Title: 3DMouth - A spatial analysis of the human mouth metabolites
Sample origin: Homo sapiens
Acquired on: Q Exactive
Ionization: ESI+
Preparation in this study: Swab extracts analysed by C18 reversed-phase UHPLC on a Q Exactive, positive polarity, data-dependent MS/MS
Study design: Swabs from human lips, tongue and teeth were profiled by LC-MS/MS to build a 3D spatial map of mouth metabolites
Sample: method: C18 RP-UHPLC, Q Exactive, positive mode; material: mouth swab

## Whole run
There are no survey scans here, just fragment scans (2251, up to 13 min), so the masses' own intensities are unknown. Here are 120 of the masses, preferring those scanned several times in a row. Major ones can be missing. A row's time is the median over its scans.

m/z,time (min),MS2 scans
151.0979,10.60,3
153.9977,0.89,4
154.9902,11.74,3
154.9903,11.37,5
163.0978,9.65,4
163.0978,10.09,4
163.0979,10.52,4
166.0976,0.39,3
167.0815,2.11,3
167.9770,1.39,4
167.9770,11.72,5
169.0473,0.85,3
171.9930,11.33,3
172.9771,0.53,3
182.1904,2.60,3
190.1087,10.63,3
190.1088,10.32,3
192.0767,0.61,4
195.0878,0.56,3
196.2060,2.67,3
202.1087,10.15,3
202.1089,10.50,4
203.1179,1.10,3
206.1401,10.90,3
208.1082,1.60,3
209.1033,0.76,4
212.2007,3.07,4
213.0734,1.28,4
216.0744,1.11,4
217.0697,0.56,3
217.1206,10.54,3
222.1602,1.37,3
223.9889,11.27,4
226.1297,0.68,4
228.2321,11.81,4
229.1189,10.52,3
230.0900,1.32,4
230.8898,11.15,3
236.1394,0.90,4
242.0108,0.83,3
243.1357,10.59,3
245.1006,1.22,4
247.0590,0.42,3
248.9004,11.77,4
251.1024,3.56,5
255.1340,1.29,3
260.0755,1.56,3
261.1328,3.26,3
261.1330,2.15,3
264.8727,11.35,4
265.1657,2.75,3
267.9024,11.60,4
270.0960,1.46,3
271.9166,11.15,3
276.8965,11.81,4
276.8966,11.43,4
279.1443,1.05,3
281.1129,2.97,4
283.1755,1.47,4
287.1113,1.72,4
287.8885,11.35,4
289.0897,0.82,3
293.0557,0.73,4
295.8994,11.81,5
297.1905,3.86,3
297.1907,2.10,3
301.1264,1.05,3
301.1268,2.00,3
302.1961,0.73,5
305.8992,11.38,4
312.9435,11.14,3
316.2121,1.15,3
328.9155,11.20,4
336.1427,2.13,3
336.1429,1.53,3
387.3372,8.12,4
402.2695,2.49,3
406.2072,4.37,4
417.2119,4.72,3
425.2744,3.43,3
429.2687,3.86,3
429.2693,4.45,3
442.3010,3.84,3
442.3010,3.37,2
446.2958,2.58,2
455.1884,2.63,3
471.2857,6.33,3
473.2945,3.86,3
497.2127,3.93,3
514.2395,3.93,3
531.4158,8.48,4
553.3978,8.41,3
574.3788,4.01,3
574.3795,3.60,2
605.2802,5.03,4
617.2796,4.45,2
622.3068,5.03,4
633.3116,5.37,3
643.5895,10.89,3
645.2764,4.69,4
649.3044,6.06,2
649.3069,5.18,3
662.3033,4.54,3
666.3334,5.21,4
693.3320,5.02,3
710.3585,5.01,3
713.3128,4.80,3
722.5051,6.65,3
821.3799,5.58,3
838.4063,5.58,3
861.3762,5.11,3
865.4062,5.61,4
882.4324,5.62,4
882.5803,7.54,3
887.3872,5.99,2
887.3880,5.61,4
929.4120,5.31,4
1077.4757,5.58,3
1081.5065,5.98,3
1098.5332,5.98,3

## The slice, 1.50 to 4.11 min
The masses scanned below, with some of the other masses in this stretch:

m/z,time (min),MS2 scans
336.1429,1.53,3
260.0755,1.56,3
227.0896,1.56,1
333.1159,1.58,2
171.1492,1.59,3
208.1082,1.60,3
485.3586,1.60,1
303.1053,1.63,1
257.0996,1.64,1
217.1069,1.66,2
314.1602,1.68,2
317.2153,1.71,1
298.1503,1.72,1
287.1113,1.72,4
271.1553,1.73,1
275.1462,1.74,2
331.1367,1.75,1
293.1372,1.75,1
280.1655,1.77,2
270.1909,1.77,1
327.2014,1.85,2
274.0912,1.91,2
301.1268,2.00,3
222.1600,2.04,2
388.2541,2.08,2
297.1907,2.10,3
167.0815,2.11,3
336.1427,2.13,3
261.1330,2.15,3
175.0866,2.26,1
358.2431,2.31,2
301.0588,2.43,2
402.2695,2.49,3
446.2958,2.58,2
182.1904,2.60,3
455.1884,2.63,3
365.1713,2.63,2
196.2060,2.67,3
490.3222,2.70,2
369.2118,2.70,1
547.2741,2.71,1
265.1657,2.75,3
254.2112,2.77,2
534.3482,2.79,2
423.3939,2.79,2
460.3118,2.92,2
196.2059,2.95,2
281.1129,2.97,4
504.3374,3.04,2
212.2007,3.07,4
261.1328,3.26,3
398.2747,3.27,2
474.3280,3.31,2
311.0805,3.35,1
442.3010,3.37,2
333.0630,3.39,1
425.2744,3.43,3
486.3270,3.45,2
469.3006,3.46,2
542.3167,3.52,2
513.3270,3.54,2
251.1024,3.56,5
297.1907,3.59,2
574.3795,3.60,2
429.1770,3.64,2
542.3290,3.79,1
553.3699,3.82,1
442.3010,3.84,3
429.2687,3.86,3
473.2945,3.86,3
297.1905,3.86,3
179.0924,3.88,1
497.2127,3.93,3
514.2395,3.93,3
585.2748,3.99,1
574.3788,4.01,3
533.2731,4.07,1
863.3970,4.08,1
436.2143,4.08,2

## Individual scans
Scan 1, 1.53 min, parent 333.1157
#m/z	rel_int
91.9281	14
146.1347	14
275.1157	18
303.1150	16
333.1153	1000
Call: Tentative composition C12H22NaO9+. This scan alone may not settle the call.

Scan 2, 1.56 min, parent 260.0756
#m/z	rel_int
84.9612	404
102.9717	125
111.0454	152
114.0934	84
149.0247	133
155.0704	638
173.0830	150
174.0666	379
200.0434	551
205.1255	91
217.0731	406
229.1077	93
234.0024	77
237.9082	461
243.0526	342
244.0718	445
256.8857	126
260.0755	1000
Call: Composition C9H11N5NaO3+; not identified further. Another ion of the same compound would help confirm this.

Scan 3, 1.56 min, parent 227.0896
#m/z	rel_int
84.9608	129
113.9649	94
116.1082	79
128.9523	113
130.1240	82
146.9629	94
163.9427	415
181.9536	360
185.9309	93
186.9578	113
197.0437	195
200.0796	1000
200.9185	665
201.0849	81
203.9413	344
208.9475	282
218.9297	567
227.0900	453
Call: Likely inorganic or metal-containing ion. This scan alone may not settle the call.

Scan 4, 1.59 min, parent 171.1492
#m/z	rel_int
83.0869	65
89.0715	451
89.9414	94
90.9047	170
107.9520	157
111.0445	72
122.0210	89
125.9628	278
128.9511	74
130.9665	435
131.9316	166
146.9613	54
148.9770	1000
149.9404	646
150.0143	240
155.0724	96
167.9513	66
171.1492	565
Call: Tentative composition C9H19N2O+. This spectrum alone may not be enough to confirm it. Much of the strong signal is not assigned to this ion.

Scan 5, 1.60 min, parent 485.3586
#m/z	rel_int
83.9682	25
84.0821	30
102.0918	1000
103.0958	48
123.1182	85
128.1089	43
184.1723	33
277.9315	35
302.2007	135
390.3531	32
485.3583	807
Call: C26H49N2O6+; most likely C26H48N2O6 as [M+H]+. No structure assigned. This scan alone may not settle the call.
Annotated peaks:
102.0918 C5H12NO+
123.1182 C9H15+
485.3583 precursor
Possible structures for C26H48N2O6 [M+H]+ (probability):
CC1(C)CC(OC(=O)CCC(=O)OC2CC(C)(C)N(CCO)C(C)(C)C2)CC(C)(C)N1CCO (40%)
CC(O)N1C(C)(C)CC(OC(=O)CCC(=O)OC2CC(C)(C)N(C(C)O)C(C)(C)C2)CC1(C)C (15%)
CCON1C(C)(C)CC(OC(=O)CCC(=O)OC2CC(C)(C)N(OCC)C(C)(C)C2)CC1(C)C (12%)
CC1(C)CC(C(CC(=O)O)(C(=O)O)C2CC(C)(C)N(CCO)C(C)(C)C2)CC(C)(C)N1CCO (4%)
none of these (29%)

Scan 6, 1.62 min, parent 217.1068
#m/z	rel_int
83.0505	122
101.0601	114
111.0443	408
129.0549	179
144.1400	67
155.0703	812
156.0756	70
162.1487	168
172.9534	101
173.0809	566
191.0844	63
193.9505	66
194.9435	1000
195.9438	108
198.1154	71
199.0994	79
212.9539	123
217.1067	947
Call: Composition C10H17O5+; not identified further. This scan alone may not settle the call.
Annotated peaks:
101.0601 C5H9O2+ (loss of C5H8O3)
111.0443 C6H7O2+ (loss of C4H10O3)
129.0549 C6H9O3+ (loss of C4H8O2)
173.0809 C8H13O4+ (loss of C2H4O)
217.1067 precursor

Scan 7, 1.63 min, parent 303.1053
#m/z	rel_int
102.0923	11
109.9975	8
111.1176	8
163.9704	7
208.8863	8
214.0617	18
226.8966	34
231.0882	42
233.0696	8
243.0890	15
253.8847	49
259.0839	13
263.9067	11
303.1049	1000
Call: Tentative composition C11H20NaO8+. This scan alone may not settle the call.

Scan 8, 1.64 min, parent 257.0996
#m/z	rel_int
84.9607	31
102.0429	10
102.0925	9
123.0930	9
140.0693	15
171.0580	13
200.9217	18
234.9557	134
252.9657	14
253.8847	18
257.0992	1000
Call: Composition C10H18NaO6+; not identified further. Another ion of the same compound would help confirm this.

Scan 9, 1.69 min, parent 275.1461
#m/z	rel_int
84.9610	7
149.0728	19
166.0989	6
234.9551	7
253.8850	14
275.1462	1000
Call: Composition C11H24NaO6+; not identified further. Another ion of the same compound would help confirm this.

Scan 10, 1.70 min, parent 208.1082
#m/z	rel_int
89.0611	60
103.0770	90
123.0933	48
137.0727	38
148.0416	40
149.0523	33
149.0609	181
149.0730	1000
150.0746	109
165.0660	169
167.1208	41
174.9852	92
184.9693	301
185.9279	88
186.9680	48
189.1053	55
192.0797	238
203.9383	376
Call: Composition C10H14N3O2+; not identified further. This scan alone may not settle the call. Much of the strong signal is not assigned to this ion.

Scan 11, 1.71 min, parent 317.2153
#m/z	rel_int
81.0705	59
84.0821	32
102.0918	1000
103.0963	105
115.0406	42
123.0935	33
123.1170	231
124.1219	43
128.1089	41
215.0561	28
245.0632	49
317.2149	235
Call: C16H30NO5+; most likely C16H29NO5 as [M+H]+. No structure assigned. The selected precursor is its M+1 isotope peak.

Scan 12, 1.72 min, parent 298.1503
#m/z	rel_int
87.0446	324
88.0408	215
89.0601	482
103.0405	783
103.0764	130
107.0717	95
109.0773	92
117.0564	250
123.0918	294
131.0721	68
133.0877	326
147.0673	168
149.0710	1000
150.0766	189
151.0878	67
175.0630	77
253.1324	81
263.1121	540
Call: Tentative composition C11H24NO8+. Another ion of the same compound would help confirm this.

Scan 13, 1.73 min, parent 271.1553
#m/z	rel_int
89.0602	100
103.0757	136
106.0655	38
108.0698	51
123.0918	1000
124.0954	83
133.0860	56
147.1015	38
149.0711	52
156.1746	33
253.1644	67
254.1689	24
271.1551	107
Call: C15H19N4O+; most likely C15H18N4O as [M+H]+. No structure assigned.
Annotated peaks:
123.0918 C7H11N2+ (loss of C8H8N2O)
149.0711 C8H9N2O+ (loss of C7H10N2)
271.1551 precursor
Possible structures for C15H18N4O [M+H]+ (probability):
1,3-bis(5-amino-2-methylphenyl)urea, Cc1ccc(N)cc1NC(=O)Nc1cc(N)ccc1C (34%)
1,3-bis(3-amino-4-methylphenyl)urea, Cc1ccc(NC(=O)Nc2ccc(C)c(N)c2)cc1N (12%)
1,3-bis(3-amino-2-methylphenyl)urea, Cc1c(N)cccc1NC(=O)Nc1cccc(N)c1C (5%)
none of these (49%)

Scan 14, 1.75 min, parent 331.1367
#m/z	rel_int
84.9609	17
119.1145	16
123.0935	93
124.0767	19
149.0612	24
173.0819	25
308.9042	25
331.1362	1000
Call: Tentative composition C13H24NaO8+. Another ion of the same compound would help confirm this.

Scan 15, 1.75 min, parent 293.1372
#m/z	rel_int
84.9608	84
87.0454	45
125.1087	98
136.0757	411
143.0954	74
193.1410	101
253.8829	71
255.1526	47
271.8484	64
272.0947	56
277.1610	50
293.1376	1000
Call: Appears at about the same time as scan 13, and the two masses fit one molecule, C15H18N4O, as [M+H]+ there and [M+Na]+ here. The ion is then C15H18N4NaO+.

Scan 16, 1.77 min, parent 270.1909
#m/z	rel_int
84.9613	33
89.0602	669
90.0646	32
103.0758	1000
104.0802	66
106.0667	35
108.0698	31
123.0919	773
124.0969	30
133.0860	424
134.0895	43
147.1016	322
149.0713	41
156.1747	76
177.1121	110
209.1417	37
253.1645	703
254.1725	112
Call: 2,5,8,11,14-Pentaoxahexadecan-16-ol, COCCOCCOCCOCCOCCO; C11H24O6, [M+NH4]+. No standard was run. Class: Organooxygen compounds.
Annotated peaks:
89.0602 C4H9O2+
103.0758 C5H11O2+ (piece *CCOCCOC)
147.1016 C7H15O3+ (piece *CCOCCOCCOC)
156.1747 C10H22N+
177.1121 C8H17O4+
253.1645 C11H25O6+ (loss of NH3)
Possible structures for C11H24O6 [M+NH4]+ (probability):
2,5,8,11,14-Pentaoxahexadecan-16-ol, COCCOCCOCCOCCOCCO (91%)
none of these (9%)

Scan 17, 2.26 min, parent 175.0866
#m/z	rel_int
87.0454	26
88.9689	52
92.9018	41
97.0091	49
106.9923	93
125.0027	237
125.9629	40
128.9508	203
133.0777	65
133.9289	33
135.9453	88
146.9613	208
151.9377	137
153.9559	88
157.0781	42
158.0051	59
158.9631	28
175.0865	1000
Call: Composition C10H11N2O+; not identified further. This scan alone may not settle the call.

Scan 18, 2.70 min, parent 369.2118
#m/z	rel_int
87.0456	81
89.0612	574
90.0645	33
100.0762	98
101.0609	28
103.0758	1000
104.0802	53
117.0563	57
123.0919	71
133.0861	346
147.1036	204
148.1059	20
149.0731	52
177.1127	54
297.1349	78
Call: Tentative composition C16H33O9+. Another ion of the same compound would help confirm this.
Annotated peaks:
103.0758 C5H11O2+
177.1127 C8H17O4+ (loss of C8H16O5)

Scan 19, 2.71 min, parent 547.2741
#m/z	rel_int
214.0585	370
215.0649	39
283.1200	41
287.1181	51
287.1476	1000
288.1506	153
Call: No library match. Ranked ion formulas (unconfirmed): C25H40N4NaO8+, score 0.09.

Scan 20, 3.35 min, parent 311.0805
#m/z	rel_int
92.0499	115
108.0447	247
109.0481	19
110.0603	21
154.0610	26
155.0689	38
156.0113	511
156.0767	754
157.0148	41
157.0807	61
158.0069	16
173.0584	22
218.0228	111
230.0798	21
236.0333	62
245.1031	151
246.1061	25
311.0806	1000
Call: Neutral formula C12H14N4O4S ([M+H]+); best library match Sulfadimethoxine, SMILES c1cc(N)ccc1S(=O)(=O)Nc1cc(OC)nc(OC)n1. Alternative with the same formula: Sulfadoxine (COc1ncnc(NS(=O)(=O)c2ccc(N)cc2)c1OC). (Benzenoids > Benzene and substituted derivatives).
Annotated peaks:
92.0499 C6H6N+
108.0447 C6H6NO+
110.0603 C6H8NO+
154.0610 C6H8N3O2+ (loss of C6H7NO2S)
156.0113 C6H6NO2S+ (loss of C6H9N3O2)
156.0767 C6H10N3O2+ (loss of C6H5NO2S)
218.0228 C6H8N3O4S+ (loss of C6H7N)
245.1031 C12H13N4O2+ (loss of H2O2S)
311.0806 precursor

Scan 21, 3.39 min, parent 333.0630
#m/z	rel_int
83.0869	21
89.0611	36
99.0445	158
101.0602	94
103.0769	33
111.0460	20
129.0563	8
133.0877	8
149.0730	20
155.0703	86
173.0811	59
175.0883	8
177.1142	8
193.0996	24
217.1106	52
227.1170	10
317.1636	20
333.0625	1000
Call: Comes out with scan 20, and together they fit one molecule, C12H14N4O4S, as [M+H]+ there and [M+Na]+ here. Likely Sulfadimethoxine, COc1cc(NS(=O)(=O)c2ccc(N)cc2)nc(OC)n1 (C12H14N4O4S, [M+Na]+). Class: Benzene and substituted derivatives. Another ion of the same compound would help confirm this.
Annotated peaks:
99.0445 C5H7O2+
101.0602 C5H9O2+
177.1142 C9H13N4+ (loss of C3HNaO4S)
333.0625 precursor

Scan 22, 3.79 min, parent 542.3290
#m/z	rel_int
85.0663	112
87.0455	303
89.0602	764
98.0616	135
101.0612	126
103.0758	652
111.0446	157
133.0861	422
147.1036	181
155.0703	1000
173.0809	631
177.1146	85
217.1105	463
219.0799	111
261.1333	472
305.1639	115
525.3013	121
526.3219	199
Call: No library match. No confident formula. By mass alone: 111.0446 C6H7O2+, 103.0758 C5H11O2+, 89.0602 C4H9O2+. Often a marker: 89.0602 (polyethylene glycol unit); isomers are possible.

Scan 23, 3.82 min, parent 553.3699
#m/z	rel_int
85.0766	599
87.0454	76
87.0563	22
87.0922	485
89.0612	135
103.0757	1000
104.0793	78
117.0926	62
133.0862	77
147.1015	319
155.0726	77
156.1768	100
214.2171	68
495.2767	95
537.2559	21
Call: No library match. No confident formula. By mass alone: 103.0757 C5H11O2+, 87.0922 C4H11N2+, 85.0766 C4H9N2+.

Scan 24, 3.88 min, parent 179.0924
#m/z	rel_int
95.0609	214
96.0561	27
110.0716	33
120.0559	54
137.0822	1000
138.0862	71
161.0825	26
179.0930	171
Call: C8H11N4O+; most likely C8H10N4O as [M+H]+. No structure assigned.
Annotated peaks:
95.0609 C5H7N2+ (loss of C3H4N2O)
120.0559 C6H6N3+ (loss of C2H5NO)
137.0822 C6H9N4+ (loss of C2H2O)
179.0930 precursor

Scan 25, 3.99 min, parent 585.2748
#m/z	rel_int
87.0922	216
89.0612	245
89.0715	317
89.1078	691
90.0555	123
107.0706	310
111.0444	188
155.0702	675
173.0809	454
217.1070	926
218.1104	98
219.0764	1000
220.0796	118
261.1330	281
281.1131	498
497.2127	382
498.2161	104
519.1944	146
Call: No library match. No confident formula. By mass alone: 111.0444 C6H7O2+, 107.0706 C4H11O3+, 90.0555 C3H8NO2+, 89.1078 C4H13N2+, 89.0715 C3H9N2O+, 87.0922 C4H11N2+.

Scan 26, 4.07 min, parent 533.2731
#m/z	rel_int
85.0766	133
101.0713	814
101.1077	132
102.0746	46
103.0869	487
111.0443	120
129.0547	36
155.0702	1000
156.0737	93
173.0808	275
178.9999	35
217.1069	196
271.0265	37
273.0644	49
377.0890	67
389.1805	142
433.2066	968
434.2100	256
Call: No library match. No confident formula. By mass alone: 111.0443 C6H7O2+, 103.0869 C4H11N2O+, 101.1077 C5H13N2+, 101.0713 C4H9N2O+, 85.0766 C4H9N2+.

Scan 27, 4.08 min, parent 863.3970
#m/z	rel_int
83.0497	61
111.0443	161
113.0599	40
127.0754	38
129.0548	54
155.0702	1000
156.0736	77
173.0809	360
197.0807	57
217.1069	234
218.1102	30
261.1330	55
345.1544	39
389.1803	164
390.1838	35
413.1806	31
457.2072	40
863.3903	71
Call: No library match. No confident formula. By mass alone: 129.0548 C6H9O3+, 111.0443 C6H7O2+, 83.0497 C5H7O+.

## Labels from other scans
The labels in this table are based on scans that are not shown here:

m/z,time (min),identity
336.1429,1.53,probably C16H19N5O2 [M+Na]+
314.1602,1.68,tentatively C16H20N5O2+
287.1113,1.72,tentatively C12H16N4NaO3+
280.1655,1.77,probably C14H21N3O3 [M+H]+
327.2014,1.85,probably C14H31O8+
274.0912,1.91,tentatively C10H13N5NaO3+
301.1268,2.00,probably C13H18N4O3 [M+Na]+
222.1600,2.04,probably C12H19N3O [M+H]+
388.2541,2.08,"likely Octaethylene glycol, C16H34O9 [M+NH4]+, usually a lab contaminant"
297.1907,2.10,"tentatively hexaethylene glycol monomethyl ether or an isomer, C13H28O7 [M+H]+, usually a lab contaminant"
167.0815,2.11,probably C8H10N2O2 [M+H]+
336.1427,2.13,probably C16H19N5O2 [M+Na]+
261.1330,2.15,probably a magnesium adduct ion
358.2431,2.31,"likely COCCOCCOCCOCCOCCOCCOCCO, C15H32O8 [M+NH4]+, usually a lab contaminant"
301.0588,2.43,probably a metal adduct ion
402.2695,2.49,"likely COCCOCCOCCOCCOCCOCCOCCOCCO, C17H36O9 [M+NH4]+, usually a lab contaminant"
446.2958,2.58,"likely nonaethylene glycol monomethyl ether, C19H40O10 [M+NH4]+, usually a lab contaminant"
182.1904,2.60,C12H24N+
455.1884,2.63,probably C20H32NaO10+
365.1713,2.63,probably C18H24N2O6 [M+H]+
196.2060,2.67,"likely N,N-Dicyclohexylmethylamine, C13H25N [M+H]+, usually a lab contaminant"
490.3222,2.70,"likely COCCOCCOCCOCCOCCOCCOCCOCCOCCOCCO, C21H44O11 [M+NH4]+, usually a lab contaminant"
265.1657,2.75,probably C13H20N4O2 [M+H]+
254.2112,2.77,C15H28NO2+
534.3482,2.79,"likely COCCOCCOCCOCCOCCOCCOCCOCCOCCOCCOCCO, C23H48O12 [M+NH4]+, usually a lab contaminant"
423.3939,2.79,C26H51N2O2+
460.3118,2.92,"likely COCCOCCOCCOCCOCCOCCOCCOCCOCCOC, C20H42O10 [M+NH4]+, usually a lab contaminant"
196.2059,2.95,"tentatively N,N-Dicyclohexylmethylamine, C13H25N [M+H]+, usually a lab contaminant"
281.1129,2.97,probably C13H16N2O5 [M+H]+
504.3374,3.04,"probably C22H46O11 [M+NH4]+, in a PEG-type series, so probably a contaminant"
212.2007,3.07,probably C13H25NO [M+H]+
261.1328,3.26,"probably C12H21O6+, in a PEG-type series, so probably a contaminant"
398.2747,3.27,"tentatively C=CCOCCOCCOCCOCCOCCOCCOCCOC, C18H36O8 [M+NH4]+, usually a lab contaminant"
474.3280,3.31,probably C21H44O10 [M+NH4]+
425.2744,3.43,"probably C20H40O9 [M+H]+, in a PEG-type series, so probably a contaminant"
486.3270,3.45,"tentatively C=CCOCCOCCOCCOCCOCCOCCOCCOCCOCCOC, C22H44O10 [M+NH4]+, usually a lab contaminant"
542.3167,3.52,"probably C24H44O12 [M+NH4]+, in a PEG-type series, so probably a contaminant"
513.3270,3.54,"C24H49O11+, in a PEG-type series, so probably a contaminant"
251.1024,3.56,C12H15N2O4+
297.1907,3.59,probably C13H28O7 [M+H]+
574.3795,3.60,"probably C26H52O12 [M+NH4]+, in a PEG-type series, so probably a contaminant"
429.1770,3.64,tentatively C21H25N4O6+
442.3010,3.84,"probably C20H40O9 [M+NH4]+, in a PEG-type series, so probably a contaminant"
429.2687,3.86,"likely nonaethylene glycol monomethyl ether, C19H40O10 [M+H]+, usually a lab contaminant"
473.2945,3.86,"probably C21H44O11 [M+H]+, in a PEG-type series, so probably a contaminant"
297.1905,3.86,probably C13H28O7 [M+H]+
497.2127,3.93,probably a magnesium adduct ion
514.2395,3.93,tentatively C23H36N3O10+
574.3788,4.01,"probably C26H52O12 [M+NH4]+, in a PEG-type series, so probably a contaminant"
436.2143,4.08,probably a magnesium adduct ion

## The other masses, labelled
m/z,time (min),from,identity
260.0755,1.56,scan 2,probably C9H11N5NaO3+
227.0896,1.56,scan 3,probably an inorganic or metal-containing ion
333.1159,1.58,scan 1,tentatively C12H22NaO9+
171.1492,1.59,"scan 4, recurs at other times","tentatively C9H19N2O+ (the spectrum may be mixed) (perhaps background, or a peak's tail)"
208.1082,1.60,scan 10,probably C10H14N3O2+ (the spectrum may be mixed)
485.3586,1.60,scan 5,probably C26H48N2O6 [M+H]+
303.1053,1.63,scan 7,tentatively C11H20NaO8+
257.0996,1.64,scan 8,probably C10H18NaO6+
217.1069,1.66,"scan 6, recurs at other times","probably C10H17O5+ (perhaps background, or a peak's tail)"
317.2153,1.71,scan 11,perhaps an isotope peak of C16H30NO5+
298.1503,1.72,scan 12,tentatively C11H24NO8+
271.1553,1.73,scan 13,probably C15H18N4O [M+H]+
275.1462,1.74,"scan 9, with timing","probably [M+Na]+ of the molecule that gives 270.1909 (2,5,8,11,14-Pentaoxahexadecan-16-ol), usually a lab contaminant"
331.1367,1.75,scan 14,tentatively C13H24NaO8+
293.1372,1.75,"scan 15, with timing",probably [M+Na]+ of the molecule that gives 271.1553 (C15H18N4O)
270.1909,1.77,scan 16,"2,5,8,11,14-Pentaoxahexadecan-16-ol, C11H24O6 [M+NH4]+, usually a lab contaminant"
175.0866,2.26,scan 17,probably C10H11N2O+
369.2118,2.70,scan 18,tentatively C16H33O9+
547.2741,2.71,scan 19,unknown
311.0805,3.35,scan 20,"putatively Sulfadimethoxine or an isomer, C12H14N4O4S [M+H]+, often an added standard"
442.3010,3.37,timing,"probably [M+NH4]+ of the molecule that gives 425.2744 (C20H40O9), in a PEG-type series, so probably a contaminant"
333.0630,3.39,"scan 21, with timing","probably [M+Na]+ of the molecule that gives 311.0805 (putatively Sulfadimethoxine or an isomer), often an added standard"
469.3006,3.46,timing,"probably [M+H]+ of the molecule that gives 486.3270 (tentatively C=CCOCCOCCOCCOCCOCCOCCOCCOCCOCCOC), usually a lab contaminant"
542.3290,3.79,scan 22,unknown
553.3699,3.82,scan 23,unknown
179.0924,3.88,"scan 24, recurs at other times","probably C8H10N4O [M+H]+ (perhaps background, or a peak's tail)"
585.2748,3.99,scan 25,unknown
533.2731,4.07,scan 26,unknown
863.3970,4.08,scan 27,unknown

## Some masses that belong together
- At 1.73 min, 2 masses probably come from one molecule, C15H18N4O: 271.1553 [M+H]+ and 293.1372 [M+Na]+.
- At 1.77 min, 2 masses probably come from one molecule, 2,5,8,11,14-Pentaoxahexadecan-16-ol (C11H24O6), usually a lab contaminant: 270.1909 [M+NH4]+ and 275.1462 [M+Na]+.
- At 3.35 min, 2 masses probably come from one molecule, putatively Sulfadimethoxine or an isomer (C12H14N4O4S), often an added standard: 311.0805 [M+H]+ and 333.0630 [M+Na]+.
- At 3.43 min, 2 masses probably come from one molecule, C20H40O9, in a PEG-type series, so probably a contaminant: 425.2744 [M+H]+ and 442.3010 [M+NH4]+.
- At 3.45 min, 2 masses probably come from one molecule, tentatively C=CCOCCOCCOCCOCCOCCOCCOCCOCCOCCOC (C22H44O10), usually a lab contaminant: 486.3270 [M+NH4]+ and 469.3006 [M+H]+.